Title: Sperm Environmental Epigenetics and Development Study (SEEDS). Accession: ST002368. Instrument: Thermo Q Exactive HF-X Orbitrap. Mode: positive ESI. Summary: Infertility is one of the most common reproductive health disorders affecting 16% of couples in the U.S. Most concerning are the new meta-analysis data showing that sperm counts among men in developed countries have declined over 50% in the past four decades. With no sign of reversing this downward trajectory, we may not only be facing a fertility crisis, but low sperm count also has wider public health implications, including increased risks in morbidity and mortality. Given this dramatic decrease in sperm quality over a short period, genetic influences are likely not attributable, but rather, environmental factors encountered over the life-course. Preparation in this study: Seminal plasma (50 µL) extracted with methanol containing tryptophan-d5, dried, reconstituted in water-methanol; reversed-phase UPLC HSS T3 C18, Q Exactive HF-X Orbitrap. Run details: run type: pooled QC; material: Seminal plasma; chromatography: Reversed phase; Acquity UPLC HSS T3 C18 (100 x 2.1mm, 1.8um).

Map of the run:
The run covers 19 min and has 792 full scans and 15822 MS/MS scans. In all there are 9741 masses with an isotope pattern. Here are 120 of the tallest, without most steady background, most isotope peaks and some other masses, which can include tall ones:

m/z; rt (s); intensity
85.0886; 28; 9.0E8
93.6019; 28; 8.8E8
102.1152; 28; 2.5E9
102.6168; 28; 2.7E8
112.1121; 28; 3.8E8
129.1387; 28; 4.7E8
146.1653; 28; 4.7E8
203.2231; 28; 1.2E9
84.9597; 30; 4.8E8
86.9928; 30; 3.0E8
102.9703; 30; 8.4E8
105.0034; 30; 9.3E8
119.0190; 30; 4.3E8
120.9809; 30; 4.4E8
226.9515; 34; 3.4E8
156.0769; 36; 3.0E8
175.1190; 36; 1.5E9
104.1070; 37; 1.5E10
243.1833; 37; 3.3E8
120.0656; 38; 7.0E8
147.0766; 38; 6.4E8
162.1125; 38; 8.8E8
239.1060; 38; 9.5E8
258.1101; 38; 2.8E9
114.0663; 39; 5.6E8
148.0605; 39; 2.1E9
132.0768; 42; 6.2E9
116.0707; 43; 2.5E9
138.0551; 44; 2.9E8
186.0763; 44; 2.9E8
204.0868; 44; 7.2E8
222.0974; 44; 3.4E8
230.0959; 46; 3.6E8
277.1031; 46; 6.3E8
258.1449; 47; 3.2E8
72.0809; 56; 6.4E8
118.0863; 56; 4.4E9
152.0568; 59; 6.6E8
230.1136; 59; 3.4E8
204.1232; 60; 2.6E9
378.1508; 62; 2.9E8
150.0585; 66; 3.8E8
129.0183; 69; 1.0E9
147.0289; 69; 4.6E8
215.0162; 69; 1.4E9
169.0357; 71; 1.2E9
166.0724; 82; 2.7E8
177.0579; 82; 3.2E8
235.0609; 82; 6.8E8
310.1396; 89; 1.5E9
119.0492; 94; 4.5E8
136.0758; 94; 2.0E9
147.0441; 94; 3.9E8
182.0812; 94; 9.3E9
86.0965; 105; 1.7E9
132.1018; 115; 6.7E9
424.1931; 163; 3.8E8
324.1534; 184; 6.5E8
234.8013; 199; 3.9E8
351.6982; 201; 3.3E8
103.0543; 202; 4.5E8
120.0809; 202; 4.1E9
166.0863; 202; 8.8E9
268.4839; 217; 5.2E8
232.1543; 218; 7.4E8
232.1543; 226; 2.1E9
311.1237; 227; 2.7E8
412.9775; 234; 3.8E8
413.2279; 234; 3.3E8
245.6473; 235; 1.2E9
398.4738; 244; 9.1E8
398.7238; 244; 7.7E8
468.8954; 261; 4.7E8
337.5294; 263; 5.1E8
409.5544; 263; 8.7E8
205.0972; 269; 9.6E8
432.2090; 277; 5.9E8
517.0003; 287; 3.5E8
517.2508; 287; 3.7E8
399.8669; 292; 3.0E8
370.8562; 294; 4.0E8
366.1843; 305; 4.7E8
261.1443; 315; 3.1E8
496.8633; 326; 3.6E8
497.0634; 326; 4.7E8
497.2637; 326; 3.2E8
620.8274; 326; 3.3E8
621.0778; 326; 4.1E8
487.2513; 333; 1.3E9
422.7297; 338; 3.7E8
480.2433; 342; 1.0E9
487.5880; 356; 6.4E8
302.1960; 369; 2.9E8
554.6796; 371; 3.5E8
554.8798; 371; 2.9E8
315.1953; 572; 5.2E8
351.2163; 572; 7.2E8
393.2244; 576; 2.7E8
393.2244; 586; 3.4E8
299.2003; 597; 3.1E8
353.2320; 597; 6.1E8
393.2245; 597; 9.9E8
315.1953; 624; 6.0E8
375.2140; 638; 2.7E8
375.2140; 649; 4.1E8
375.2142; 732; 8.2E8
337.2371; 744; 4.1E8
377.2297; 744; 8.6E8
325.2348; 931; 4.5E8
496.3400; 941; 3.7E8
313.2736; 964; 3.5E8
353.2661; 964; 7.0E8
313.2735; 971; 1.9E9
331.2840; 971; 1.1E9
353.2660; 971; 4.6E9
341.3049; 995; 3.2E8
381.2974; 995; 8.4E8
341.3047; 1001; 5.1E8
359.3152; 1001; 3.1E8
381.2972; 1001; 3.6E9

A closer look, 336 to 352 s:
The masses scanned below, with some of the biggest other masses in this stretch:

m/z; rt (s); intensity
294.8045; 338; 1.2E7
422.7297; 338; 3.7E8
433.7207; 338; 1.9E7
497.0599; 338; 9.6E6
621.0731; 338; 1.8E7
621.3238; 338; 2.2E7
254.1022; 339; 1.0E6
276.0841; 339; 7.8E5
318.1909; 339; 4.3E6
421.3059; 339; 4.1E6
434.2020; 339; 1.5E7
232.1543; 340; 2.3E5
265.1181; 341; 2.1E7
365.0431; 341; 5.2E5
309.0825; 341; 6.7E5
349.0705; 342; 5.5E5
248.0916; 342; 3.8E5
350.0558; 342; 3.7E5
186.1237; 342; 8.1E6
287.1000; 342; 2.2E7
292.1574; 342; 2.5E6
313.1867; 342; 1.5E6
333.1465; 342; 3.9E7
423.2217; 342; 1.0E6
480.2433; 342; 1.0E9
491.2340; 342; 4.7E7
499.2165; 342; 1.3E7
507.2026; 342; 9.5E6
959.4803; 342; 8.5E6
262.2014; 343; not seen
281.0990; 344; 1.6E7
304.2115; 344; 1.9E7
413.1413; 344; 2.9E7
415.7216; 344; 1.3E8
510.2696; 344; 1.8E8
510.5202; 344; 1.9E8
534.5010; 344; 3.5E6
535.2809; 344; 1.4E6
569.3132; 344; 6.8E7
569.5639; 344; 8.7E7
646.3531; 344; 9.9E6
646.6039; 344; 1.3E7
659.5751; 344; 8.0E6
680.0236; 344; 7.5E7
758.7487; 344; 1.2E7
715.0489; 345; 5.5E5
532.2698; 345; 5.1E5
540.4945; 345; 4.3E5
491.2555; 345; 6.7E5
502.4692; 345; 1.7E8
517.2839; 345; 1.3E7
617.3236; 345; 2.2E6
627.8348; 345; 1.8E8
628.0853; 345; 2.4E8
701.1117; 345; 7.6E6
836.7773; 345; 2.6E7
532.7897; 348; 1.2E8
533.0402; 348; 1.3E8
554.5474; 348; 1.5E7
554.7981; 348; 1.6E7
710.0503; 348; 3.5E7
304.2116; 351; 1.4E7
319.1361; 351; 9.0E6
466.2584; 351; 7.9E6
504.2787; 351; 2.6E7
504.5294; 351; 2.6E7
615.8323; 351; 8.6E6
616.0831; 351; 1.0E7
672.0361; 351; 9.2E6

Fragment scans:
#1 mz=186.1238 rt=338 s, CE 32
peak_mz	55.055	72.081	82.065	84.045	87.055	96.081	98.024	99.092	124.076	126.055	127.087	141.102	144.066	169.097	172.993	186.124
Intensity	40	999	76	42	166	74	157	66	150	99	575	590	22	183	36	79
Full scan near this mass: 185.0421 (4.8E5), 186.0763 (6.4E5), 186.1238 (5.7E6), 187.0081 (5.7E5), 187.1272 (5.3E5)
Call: Best ion formula, uncertain: C8H16N3O2+. Likely class: Carboxylic acids and derivatives.
Fragment ions:
m/z 55.055 C4H7+
m/z 72.081 C4H10N+
m/z 82.065 C5H8N+
m/z 84.045 C4H6NO+
m/z 87.055 C3H7N2O+ loss of C5H9NO
m/z 96.081 C6H10N+ loss of C2H6N2O2
m/z 98.024 C4H4NO2+ loss of C4H12N2
m/z 99.092 C5H11N2+ loss of C3H5NO2
m/z 124.076 C7H10NO+ loss of CH6N2O
m/z 126.055 C6H8NO2+ loss of C2H8N2
m/z 127.087 C6H11N2O+ loss of C2H5NO
m/z 141.102 C7H13N2O+ loss of CH3NO
m/z 169.097 C8H13N2O2+ loss of NH3
m/z 186.124 C8H16N3O2+ (precursor)

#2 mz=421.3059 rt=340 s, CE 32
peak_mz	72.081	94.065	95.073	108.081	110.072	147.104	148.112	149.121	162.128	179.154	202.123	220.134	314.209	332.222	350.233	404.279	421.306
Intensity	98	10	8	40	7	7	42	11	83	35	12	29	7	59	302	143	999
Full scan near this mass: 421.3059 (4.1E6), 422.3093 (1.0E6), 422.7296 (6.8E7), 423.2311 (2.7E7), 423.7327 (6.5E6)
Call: Best ion formula, uncertain: C24H41N2O4+.
Fragment ions:
m/z 72.081 C4H10N+
m/z 108.081 C7H10N+
m/z 148.112 C10H14N+
m/z 162.128 C11H16N+
m/z 179.154 C11H19N2+
m/z 220.134 C13H18NO2+
m/z 332.222 C20H30NO3+ loss of C4H11NO
m/z 350.233 C20H32NO4+ loss of C4H9N
m/z 404.279 C24H38NO4+ loss of NH3
m/z 421.306 C24H41N2O4+ (precursor)

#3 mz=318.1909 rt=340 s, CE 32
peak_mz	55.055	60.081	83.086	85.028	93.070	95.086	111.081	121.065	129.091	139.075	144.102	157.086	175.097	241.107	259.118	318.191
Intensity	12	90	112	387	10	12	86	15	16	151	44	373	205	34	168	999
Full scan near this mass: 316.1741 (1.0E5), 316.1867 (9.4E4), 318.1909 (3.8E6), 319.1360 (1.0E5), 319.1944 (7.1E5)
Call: Tentatively the lipid CAR 8:1;O2 (C15H27NO6, [M+H]+).
Fragment ions:
m/z 60.081 C3H10N+
m/z 83.086 C6H11+
m/z 85.028 C4H5O2+
m/z 111.081 C7H11O+
m/z 129.091 C7H13O2+
m/z 139.075 C8H11O2+
m/z 144.102 C7H14NO2+
m/z 157.086 C8H13O3+
m/z 175.097 C8H15O4+
m/z 241.107 C12H17O5+
m/z 259.118 C12H19O6+ loss of C3H9N
m/z 318.191 C15H28NO6+ (precursor)

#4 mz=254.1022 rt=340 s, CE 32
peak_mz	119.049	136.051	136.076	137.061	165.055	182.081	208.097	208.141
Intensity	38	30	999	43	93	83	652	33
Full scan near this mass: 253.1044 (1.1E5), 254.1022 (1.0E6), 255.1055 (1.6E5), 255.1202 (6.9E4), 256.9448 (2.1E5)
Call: [M+H]+ of C12H15NO5, probably N-Lactoyl-tyrosine (N-Lac-Tyr), CC(O)C(=O)NC(Cc1ccc(O)cc1)C(=O)O. Likely class: Carboxylic acids and derivatives.
Chance of each structure for C12H15NO5 [M+H]+:
N-Lactoyl-tyrosine (N-Lac-Tyr), CC(O)C(=O)NC(Cc1ccc(O)cc1)C(=O)O: 0.89
something else: 0.11
Fragment ions:
m/z 136.076 C8H10NO+ tyrosine immonium
m/z 165.055 C9H9O3+ loss of C3H7NO2
m/z 182.081 C9H12NO3+ loss of C3H4O2
m/z 208.097 C11H14NO3+ loss of CH2O2

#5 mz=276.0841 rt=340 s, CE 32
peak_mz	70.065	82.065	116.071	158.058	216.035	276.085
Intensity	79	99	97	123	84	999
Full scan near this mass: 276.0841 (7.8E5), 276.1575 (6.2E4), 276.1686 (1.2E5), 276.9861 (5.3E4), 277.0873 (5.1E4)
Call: Appears at about the same time as scan 4, and the two masses fit one molecule, C12H15NO5, as [M+H]+ there and [M+Na]+ here. [M+Na]+ of C12H15NO5, probably N-Lactoyl-tyrosine (N-Lac-Tyr), CC(O)C(=O)NC(Cc1ccc(O)cc1)C(=O)O. Likely class: Carboxylic acids and derivatives. Another ion of the same compound would help confirm this.
Fragment ions:
m/z 70.065 C4H8N+
m/z 82.065 C5H8N+
m/z 116.071 C5H10NO2+
m/z 158.058 C8H9NNaO+
m/z 276.085 C12H15NNaO5+ (precursor)

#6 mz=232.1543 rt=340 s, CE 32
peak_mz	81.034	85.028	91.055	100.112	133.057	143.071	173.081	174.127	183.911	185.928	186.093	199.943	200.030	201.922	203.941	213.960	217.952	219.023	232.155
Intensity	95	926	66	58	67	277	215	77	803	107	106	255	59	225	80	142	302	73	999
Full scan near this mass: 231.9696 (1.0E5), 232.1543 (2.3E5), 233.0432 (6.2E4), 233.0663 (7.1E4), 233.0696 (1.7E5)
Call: Composition C11H22NO4+; not identified further.

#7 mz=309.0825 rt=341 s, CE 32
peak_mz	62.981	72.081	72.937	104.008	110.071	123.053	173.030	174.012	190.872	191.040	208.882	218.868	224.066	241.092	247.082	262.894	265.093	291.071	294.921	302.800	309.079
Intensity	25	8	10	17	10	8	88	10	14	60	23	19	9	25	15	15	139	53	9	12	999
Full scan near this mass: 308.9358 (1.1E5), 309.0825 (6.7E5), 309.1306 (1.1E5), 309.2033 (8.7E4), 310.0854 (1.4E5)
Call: Mass differences fit H2O to 291.071, CO2 to 265.093. Low-mass fragments fit 110.071 C5H8N3+, 72.081 C4H10N+. No confident formula. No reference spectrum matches.

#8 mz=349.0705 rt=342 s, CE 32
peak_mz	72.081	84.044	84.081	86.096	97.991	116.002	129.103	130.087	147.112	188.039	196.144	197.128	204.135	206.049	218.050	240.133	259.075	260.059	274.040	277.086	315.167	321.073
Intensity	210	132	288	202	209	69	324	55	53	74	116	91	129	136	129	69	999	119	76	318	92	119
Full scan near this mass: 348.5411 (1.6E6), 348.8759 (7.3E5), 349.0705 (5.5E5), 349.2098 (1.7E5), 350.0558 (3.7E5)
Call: Low-mass fragments fit 130.087 C6H12NO2+, 129.103 C6H13N2O+, 86.096 C5H12N+, 84.081 C5H10N+, 84.044 C4H6NO+, 72.081 C4H10N+. Commonly read as 86.096 (leucine or isoleucine immonium), 84.081 (lysine or pipecolate immonium), though other structures fit. No confident formula. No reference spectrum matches. The spectrum may be mixed.

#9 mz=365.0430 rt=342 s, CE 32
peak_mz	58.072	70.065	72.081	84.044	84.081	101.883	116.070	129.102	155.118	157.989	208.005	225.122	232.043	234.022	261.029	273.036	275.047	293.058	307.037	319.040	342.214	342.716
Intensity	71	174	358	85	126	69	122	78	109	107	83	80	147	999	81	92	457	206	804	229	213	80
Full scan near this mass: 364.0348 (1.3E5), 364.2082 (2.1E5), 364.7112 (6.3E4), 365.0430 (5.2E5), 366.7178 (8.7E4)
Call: Low-mass fragments fit 129.102 C6H13N2O+, 116.070 C5H10NO2+, 84.081 C5H10N+, 84.044 C4H6NO+, 72.081 C4H10N+, 70.065 C4H8N+. Commonly read as 70.065 (proline immonium), though other structures fit. No confident formula. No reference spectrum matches.

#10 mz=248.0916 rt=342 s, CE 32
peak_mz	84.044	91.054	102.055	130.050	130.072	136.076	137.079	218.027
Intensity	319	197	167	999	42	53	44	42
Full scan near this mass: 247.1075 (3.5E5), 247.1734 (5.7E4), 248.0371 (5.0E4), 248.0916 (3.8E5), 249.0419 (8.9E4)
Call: [M+H-H2O]+ of C13H15NO5; a weak lead is N-Phenylacetylglutamic acid, O=C(O)CCC(NC(=O)Cc1ccccc1)C(=O)O or something close to it. Likely class: Carboxylic acids and derivatives.
Chance of each structure for C13H15NO5 [M+H-H2O]+:
N-Phenylacetylglutamic acid, O=C(O)CCC(NC(=O)Cc1ccccc1)C(=O)O: 0.44
something else: 0.56
Fragment ions:
m/z 84.044 C4H6NO+
m/z 91.054 C7H7+
m/z 102.055 C4H8NO2+
m/z 130.050 C5H8NO3+
m/z 136.076 C8H10NO+

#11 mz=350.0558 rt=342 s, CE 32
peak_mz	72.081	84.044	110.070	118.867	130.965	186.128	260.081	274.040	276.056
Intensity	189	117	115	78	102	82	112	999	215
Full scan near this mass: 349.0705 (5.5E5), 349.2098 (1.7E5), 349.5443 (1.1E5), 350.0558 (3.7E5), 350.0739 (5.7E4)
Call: Mass differences fit C2H2O3 to 276.056. Low-mass fragments fit 84.044 C4H6NO+, 72.081 C4H10N+. No confident formula. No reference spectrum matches.

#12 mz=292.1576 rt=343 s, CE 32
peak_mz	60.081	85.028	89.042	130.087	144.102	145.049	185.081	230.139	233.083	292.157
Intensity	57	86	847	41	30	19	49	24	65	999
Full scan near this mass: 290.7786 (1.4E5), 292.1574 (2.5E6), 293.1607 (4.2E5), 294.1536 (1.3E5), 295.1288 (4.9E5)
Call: Best ion formula, uncertain: C13H26NO4S+. A better scan would help confirm this.
Fragment ions:
m/z 60.081 C3H10N+
m/z 85.028 C4H5O2+
m/z 89.042 C4H9S+
m/z 130.087 C6H12NO2+
m/z 185.081 C9H13O4+
m/z 292.157 C13H26NO4S+ (precursor)

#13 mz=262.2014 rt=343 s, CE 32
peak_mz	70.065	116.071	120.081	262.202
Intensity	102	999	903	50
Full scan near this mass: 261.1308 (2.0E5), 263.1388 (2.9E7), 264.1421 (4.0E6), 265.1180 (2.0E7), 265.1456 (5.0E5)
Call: Ion C13H28NO4+, likely [M+H]+ of C13H27NO4; structure open. Likely class: Carboxylic acids and derivatives.
Fragment ions:
m/z 70.065 C4H8N+
m/z 116.071 C5H10NO2+
m/z 120.081 C8H10N+
m/z 262.202 C13H28NO4+ (precursor)

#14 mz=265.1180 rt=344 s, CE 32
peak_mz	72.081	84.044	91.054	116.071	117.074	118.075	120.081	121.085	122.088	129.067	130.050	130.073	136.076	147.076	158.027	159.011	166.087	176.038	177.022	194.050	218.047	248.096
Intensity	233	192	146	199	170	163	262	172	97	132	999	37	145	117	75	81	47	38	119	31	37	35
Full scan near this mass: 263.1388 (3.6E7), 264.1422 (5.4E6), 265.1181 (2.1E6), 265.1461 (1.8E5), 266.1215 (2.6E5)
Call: [M+H]+ of C13H16N2O4; a weak lead is Phenylacetylglutamine, NC(=O)CCC(NC(=O)Cc1ccccc1)C(=O)O or something close to it. Likely class: Carboxylic acids and derivatives.
Chance of each structure for C13H16N2O4 [M+H]+:
Phenylacetylglutamine, NC(=O)CCC(NC(=O)Cc1ccccc1)C(=O)O: 0.47
something else: 0.53
Fragment ions:
m/z 72.081 C4H10N+
m/z 84.044 C4H6NO+
m/z 91.054 C7H7+
m/z 116.071 C5H10NO2+
m/z 120.081 C8H10N+
m/z 130.050 C5H8NO3+
m/z 136.076 C8H10NO+
m/z 147.076 C5H11N2O3+
m/z 166.087 C9H12NO2+ loss of C4H5NO2

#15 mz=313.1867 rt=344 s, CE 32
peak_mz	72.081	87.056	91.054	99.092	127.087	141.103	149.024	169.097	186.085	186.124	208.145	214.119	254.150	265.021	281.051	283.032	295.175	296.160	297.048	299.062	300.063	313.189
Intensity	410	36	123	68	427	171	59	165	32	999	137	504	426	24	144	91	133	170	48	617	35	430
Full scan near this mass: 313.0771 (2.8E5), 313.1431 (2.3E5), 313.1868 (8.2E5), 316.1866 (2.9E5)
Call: Mass differences fit NH3 to 296.160. Low-mass fragments fit 169.097 C8H13N2O2+, 141.103 C7H13N2O+, 127.087 C6H11N2O+, 99.092 C5H11N2+, 91.054 C7H7+, 72.081 C4H10N+. No confident formula. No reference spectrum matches.

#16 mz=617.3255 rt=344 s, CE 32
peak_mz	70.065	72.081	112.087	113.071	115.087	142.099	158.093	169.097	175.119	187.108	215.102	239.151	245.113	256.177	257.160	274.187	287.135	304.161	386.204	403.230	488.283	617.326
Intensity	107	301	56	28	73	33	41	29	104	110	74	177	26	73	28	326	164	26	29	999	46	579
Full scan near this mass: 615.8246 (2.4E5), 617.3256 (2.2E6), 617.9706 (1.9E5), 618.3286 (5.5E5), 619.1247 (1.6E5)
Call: Ion C25H45N8O10+, likely [M+H]+ of C25H44N8O10; structure open. Likely class: Carboxylic acids and derivatives.
Chance of each structure for C25H44N8O10 [M+H]+:
CC(C)C(N)C(=O)NC(CC(=O)O)C(=O)NC(C(=O)NC(CCCNC(=N)N)C(=O)NC(CCC(=O)O)C(=O)O)C(C)C (in silico): 0.07
CC(C)C(NC(=O)C(N)CC(=O)O)C(=O)NC(C(=O)NC(CCCNC(=N)N)C(=O)NC(CCC(=O)O)C(=O)O)C(C)C (in silico): 0.05
something else: 0.88
Fragment ions:
m/z 70.065 C4H8N+
m/z 72.081 C4H10N+
m/z 112.087 C5H10N3+
m/z 115.087 C5H11N2O+
m/z 158.093 C6H12N3O2+
m/z 175.119 C6H15N4O2+
m/z 187.108 C8H15N2O3+
m/z 239.151 C11H19N4O2+
m/z 256.177 C11H22N5O2+
m/z 274.187 C11H24N5O3+
m/z 488.283 C20H38N7O7+
m/z 617.326 C25H45N8O10+ (precursor)

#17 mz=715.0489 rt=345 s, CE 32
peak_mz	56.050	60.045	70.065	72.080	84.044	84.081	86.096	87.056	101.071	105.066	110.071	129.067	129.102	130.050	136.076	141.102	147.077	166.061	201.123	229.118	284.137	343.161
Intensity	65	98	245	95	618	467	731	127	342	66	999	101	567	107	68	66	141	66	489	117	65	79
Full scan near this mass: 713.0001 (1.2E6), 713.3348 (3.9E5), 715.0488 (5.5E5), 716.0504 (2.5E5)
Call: Low-mass fragments fit 147.077 C5H11N2O3+, 136.076 C8H10NO+, 130.050 C5H8NO3+, 129.102 C6H13N2O+, 129.067 C5H9N2O2+, 110.071 C5H8N3+, 105.066 C3H9N2O2+, 101.071 C4H9N2O+, 87.056 C3H7N2O+, 86.096 C5H12N+, 84.081 C5H10N+, 84.044 C4H6NO+, 72.080 C4H10N+, 70.065 C4H8N+, 60.045 C2H6NO+, 56.050 C3H6N+. Commonly read as 110.071 (histidine immonium), 86.096 (leucine or isoleucine immonium), 84.081 (lysine or pipecolate immonium), though other structures fit. No confident formula. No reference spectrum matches.

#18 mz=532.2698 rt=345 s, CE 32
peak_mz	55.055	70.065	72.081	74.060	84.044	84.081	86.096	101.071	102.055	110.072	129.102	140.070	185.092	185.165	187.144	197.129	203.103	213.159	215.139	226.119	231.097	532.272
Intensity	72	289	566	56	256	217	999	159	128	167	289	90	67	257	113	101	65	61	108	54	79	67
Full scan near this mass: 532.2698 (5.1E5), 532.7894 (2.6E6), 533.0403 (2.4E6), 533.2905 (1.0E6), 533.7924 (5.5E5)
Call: Low-mass fragments fit 129.102 C6H13N2O+, 110.072 C5H8N3+, 102.055 C4H8NO2+, 101.071 C4H9N2O+, 86.096 C5H12N+, 84.081 C5H10N+, 84.044 C4H6NO+, 74.060 C3H8NO+, 72.081 C4H10N+, 70.065 C4H8N+, 55.055 C4H7+. Commonly read as 110.072 (histidine immonium), 86.096 (leucine or isoleucine immonium), 84.081 (lysine or pipecolate immonium), though other structures fit. No confident formula. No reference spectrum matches. The spectrum may be mixed.

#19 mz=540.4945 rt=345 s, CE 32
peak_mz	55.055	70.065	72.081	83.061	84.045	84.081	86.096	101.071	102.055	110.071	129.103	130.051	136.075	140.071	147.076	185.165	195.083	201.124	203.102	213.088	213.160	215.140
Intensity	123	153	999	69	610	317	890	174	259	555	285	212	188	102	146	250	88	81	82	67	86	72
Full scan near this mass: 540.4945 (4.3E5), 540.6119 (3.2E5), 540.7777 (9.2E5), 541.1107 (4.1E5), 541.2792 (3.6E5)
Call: Low-mass fragments fit 147.076 C5H11N2O3+, 140.071 C7H10NO2+, 129.103 C6H13N2O+, 110.071 C5H8N3+, 102.055 C4H8NO2+, 101.071 C4H9N2O+, 86.096 C5H12N+, 84.081 C5H10N+, 84.045 C4H6NO+, 83.061 C4H7N2+, 72.081 C4H10N+, 70.065 C4H8N+, 55.055 C4H7+. Commonly read as 110.071 (histidine immonium), 86.096 (leucine or isoleucine immonium), 84.081 (lysine or pipecolate immonium), though other structures fit. No confident formula. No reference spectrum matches. The spectrum may be mixed.

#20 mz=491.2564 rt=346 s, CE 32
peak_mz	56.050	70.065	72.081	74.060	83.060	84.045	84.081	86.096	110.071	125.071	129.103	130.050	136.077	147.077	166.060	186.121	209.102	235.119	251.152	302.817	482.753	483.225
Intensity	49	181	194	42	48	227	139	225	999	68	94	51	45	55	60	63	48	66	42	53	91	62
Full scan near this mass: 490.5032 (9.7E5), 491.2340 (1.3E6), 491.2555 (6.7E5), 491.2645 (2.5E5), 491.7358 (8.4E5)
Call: Low-mass fragments fit 147.077 C5H11N2O3+, 130.050 C5H8NO3+, 129.103 C6H13N2O+, 125.071 C6H9N2O+, 110.071 C5H8N3+, 86.096 C5H12N+, 84.081 C5H10N+, 84.045 C4H6NO+, 72.081 C4H10N+, 70.065 C4H8N+. Commonly read as 110.071 (histidine immonium), 86.096 (leucine or isoleucine immonium), 84.045 (glutamate or glutamine fragment), though other structures fit. No confident formula. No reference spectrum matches. The spectrum may be mixed.

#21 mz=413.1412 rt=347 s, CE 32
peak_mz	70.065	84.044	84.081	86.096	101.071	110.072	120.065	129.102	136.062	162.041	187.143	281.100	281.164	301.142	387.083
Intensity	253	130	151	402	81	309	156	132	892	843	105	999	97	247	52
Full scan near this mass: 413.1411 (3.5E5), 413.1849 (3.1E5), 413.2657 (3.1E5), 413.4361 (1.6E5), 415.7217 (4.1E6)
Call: [M+H]+ of C15H20N6O8, probably N6-Threonylcarbamoyladenosine, CC(O)C(NC(=O)Nc1ncnc2c1ncn2C1OC(CO)C(O)C1O)C(=O)O. Likely class: Purine nucleosides. The spectrum may be mixed.
Chance of each structure for C15H20N6O8 [M+H]+:
N6-Threonylcarbamoyladenosine, CC(O)C(NC(=O)Nc1ncnc2c1ncn2C1OC(CO)C(O)C1O)C(=O)O: 0.72
something else: 0.28
Fragment ions:
m/z 70.065 C4H8N+
m/z 84.044 C4H6NO+
m/z 84.081 C5H10N+
m/z 86.096 C5H12N+
m/z 101.071 C4H9N2O+
m/z 110.072 C5H8N3+
m/z 120.065 C4H10NO3+
m/z 129.102 C6H13N2O+
m/z 136.062 C5H6N5+ protonated adenine
m/z 162.041 C6H4N5O+
m/z 281.100 C10H13N6O4+
m/z 301.142 C14H17N6O2+

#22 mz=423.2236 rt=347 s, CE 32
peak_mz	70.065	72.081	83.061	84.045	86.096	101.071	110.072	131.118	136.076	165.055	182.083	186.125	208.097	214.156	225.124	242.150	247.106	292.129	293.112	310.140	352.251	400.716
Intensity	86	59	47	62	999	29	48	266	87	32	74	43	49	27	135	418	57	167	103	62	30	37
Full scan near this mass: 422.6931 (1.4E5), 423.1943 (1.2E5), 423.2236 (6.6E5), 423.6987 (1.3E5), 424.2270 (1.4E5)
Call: Ion C20H31N4O6+, likely [M+H]+ of C20H30N4O6; structure open. Likely class: Polypeptides.
Chance of each structure for C20H30N4O6 [M+H]+:
Ile-Gln-Tyr, CCC(C)C(N)C(=O)NC(CCC(N)=O)C(=O)NC(Cc1ccc(O)cc1)C(=O)O: 0.44
Leu-Gln-Tyr, CC(C)CC(N)C(=O)NC(CCC(N)=O)C(=O)NC(Cc1ccc(O)cc1)C(=O)O: 0.08
something else: 0.48
Fragment ions:
m/z 70.065 C4H8N+
m/z 72.081 C4H10N+
m/z 83.061 C4H7N2+
m/z 84.045 C4H6NO+
m/z 86.096 C5H12N+
m/z 110.072 C5H8N3+
m/z 131.118 C6H15N2O+
m/z 136.076 C8H10NO+
m/z 208.097 C11H14NO3+
m/z 225.124 C11H17N2O3+
m/z 242.150 C11H20N3O3+
m/z 292.129 C14H18N3O4+
m/z 293.112 C14H17N2O5+
m/z 310.140 C14H20N3O5+

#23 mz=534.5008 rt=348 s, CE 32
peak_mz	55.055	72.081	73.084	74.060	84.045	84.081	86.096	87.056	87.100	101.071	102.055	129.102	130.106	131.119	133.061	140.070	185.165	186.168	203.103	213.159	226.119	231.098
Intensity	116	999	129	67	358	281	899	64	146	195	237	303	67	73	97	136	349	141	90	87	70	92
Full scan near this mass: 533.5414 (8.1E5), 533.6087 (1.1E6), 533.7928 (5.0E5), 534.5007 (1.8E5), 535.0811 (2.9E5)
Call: Low-mass fragments fit 140.070 C7H10NO2+, 129.102 C6H13N2O+, 102.055 C4H8NO2+, 101.071 C4H9N2O+, 87.056 C3H7N2O+, 86.096 C5H12N+, 84.081 C5H10N+, 84.045 C4H6NO+, 74.060 C3H8NO+, 72.081 C4H10N+, 55.055 C4H7+. Commonly read as 86.096 (leucine or isoleucine immonium), 84.081 (lysine or pipecolate immonium), 84.045 (glutamate or glutamine fragment), though other structures fit. No confident formula. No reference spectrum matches. The spectrum may be mixed.

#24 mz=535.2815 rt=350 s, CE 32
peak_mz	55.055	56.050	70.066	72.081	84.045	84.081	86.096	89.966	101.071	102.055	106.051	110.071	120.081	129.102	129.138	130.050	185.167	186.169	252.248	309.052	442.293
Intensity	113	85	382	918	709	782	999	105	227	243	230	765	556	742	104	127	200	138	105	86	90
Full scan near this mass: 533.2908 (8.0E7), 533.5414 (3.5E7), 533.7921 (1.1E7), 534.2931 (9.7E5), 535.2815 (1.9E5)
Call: Low-mass fragments fit 130.050 C5H8NO3+, 129.138 C7H17N2+, 129.102 C6H13N2O+, 120.081 C8H10N+, 110.071 C5H8N3+, 102.055 C4H8NO2+, 101.071 C4H9N2O+, 86.096 C5H12N+, 84.081 C5H10N+, 84.045 C4H6NO+, 72.081 C4H10N+, 70.066 C4H8N+, 56.050 C3H6N+, 55.055 C4H7+. Commonly read as 120.081 (phenylalanine immonium), 110.071 (histidine immonium), 86.096 (leucine or isoleucine immonium), though other structures fit. No confident formula. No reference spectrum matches. The spectrum may be mixed.

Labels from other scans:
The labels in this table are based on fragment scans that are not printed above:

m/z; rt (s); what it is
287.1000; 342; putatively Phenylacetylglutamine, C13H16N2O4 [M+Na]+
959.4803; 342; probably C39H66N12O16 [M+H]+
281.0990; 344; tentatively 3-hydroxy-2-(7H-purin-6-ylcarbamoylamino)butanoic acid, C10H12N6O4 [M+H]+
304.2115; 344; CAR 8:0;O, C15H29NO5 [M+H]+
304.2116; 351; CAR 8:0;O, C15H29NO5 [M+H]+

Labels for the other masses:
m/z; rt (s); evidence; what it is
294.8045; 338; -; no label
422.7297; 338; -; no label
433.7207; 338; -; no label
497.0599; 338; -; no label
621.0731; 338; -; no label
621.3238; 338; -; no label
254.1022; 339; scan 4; likely N-Lactoyl-tyrosine (N-Lac-Tyr), C12H15NO5 [M+H]+
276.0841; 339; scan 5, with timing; probably [M+Na]+ of the molecule that gives 254.1022 (likely N-Lactoyl-tyrosine (N-Lac-Tyr))
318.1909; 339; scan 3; tentatively CAR 8:1;O2, C15H27NO6 [M+H]+
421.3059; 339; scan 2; tentatively C24H41N2O4+
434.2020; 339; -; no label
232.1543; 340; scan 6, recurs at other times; probably C11H22NO4+ (perhaps background, or a peak's tail)
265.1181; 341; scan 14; tentatively Phenylacetylglutamine or an isomer, C13H16N2O4 [M+H]+
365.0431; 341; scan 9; no label
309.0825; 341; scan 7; no label
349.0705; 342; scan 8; no label
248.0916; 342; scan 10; tentatively N-Phenylacetylglutamic acid or an isomer, C13H15NO5 [M+H-H2O]+
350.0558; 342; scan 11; no label
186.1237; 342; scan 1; tentatively C8H16N3O2+
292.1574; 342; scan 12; tentatively C13H26NO4S+
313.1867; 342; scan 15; no label
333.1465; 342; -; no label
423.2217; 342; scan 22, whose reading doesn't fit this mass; no label
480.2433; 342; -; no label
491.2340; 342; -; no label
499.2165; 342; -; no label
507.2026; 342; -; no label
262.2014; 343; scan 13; probably C13H27NO4 [M+H]+ (not in the survey scan, so doubtful)
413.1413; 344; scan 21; likely N6-Threonylcarbamoyladenosine, C15H20N6O8 [M+H]+ (the spectrum may be mixed)
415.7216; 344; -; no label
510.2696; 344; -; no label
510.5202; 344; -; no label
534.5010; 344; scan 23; no label
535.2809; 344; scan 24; no label
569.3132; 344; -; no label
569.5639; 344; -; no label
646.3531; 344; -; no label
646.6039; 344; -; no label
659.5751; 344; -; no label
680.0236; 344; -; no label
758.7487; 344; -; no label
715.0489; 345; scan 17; no label
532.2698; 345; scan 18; no label
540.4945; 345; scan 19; no label
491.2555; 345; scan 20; no label
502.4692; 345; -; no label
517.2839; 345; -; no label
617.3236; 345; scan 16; probably C25H44N8O10 [M+H]+
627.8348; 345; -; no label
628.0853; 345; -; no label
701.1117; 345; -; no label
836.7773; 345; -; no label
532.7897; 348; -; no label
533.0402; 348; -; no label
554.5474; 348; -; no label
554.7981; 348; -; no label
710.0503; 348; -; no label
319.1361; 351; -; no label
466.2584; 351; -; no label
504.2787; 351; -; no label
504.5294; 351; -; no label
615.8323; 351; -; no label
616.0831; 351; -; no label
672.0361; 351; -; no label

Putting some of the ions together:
- At 339 s, 2 masses probably come from one molecule, likely N-Lactoyl-tyrosine (N-Lac-Tyr) (C12H15NO5): 254.1022 [M+H]+ and 276.0841 [M+Na]+.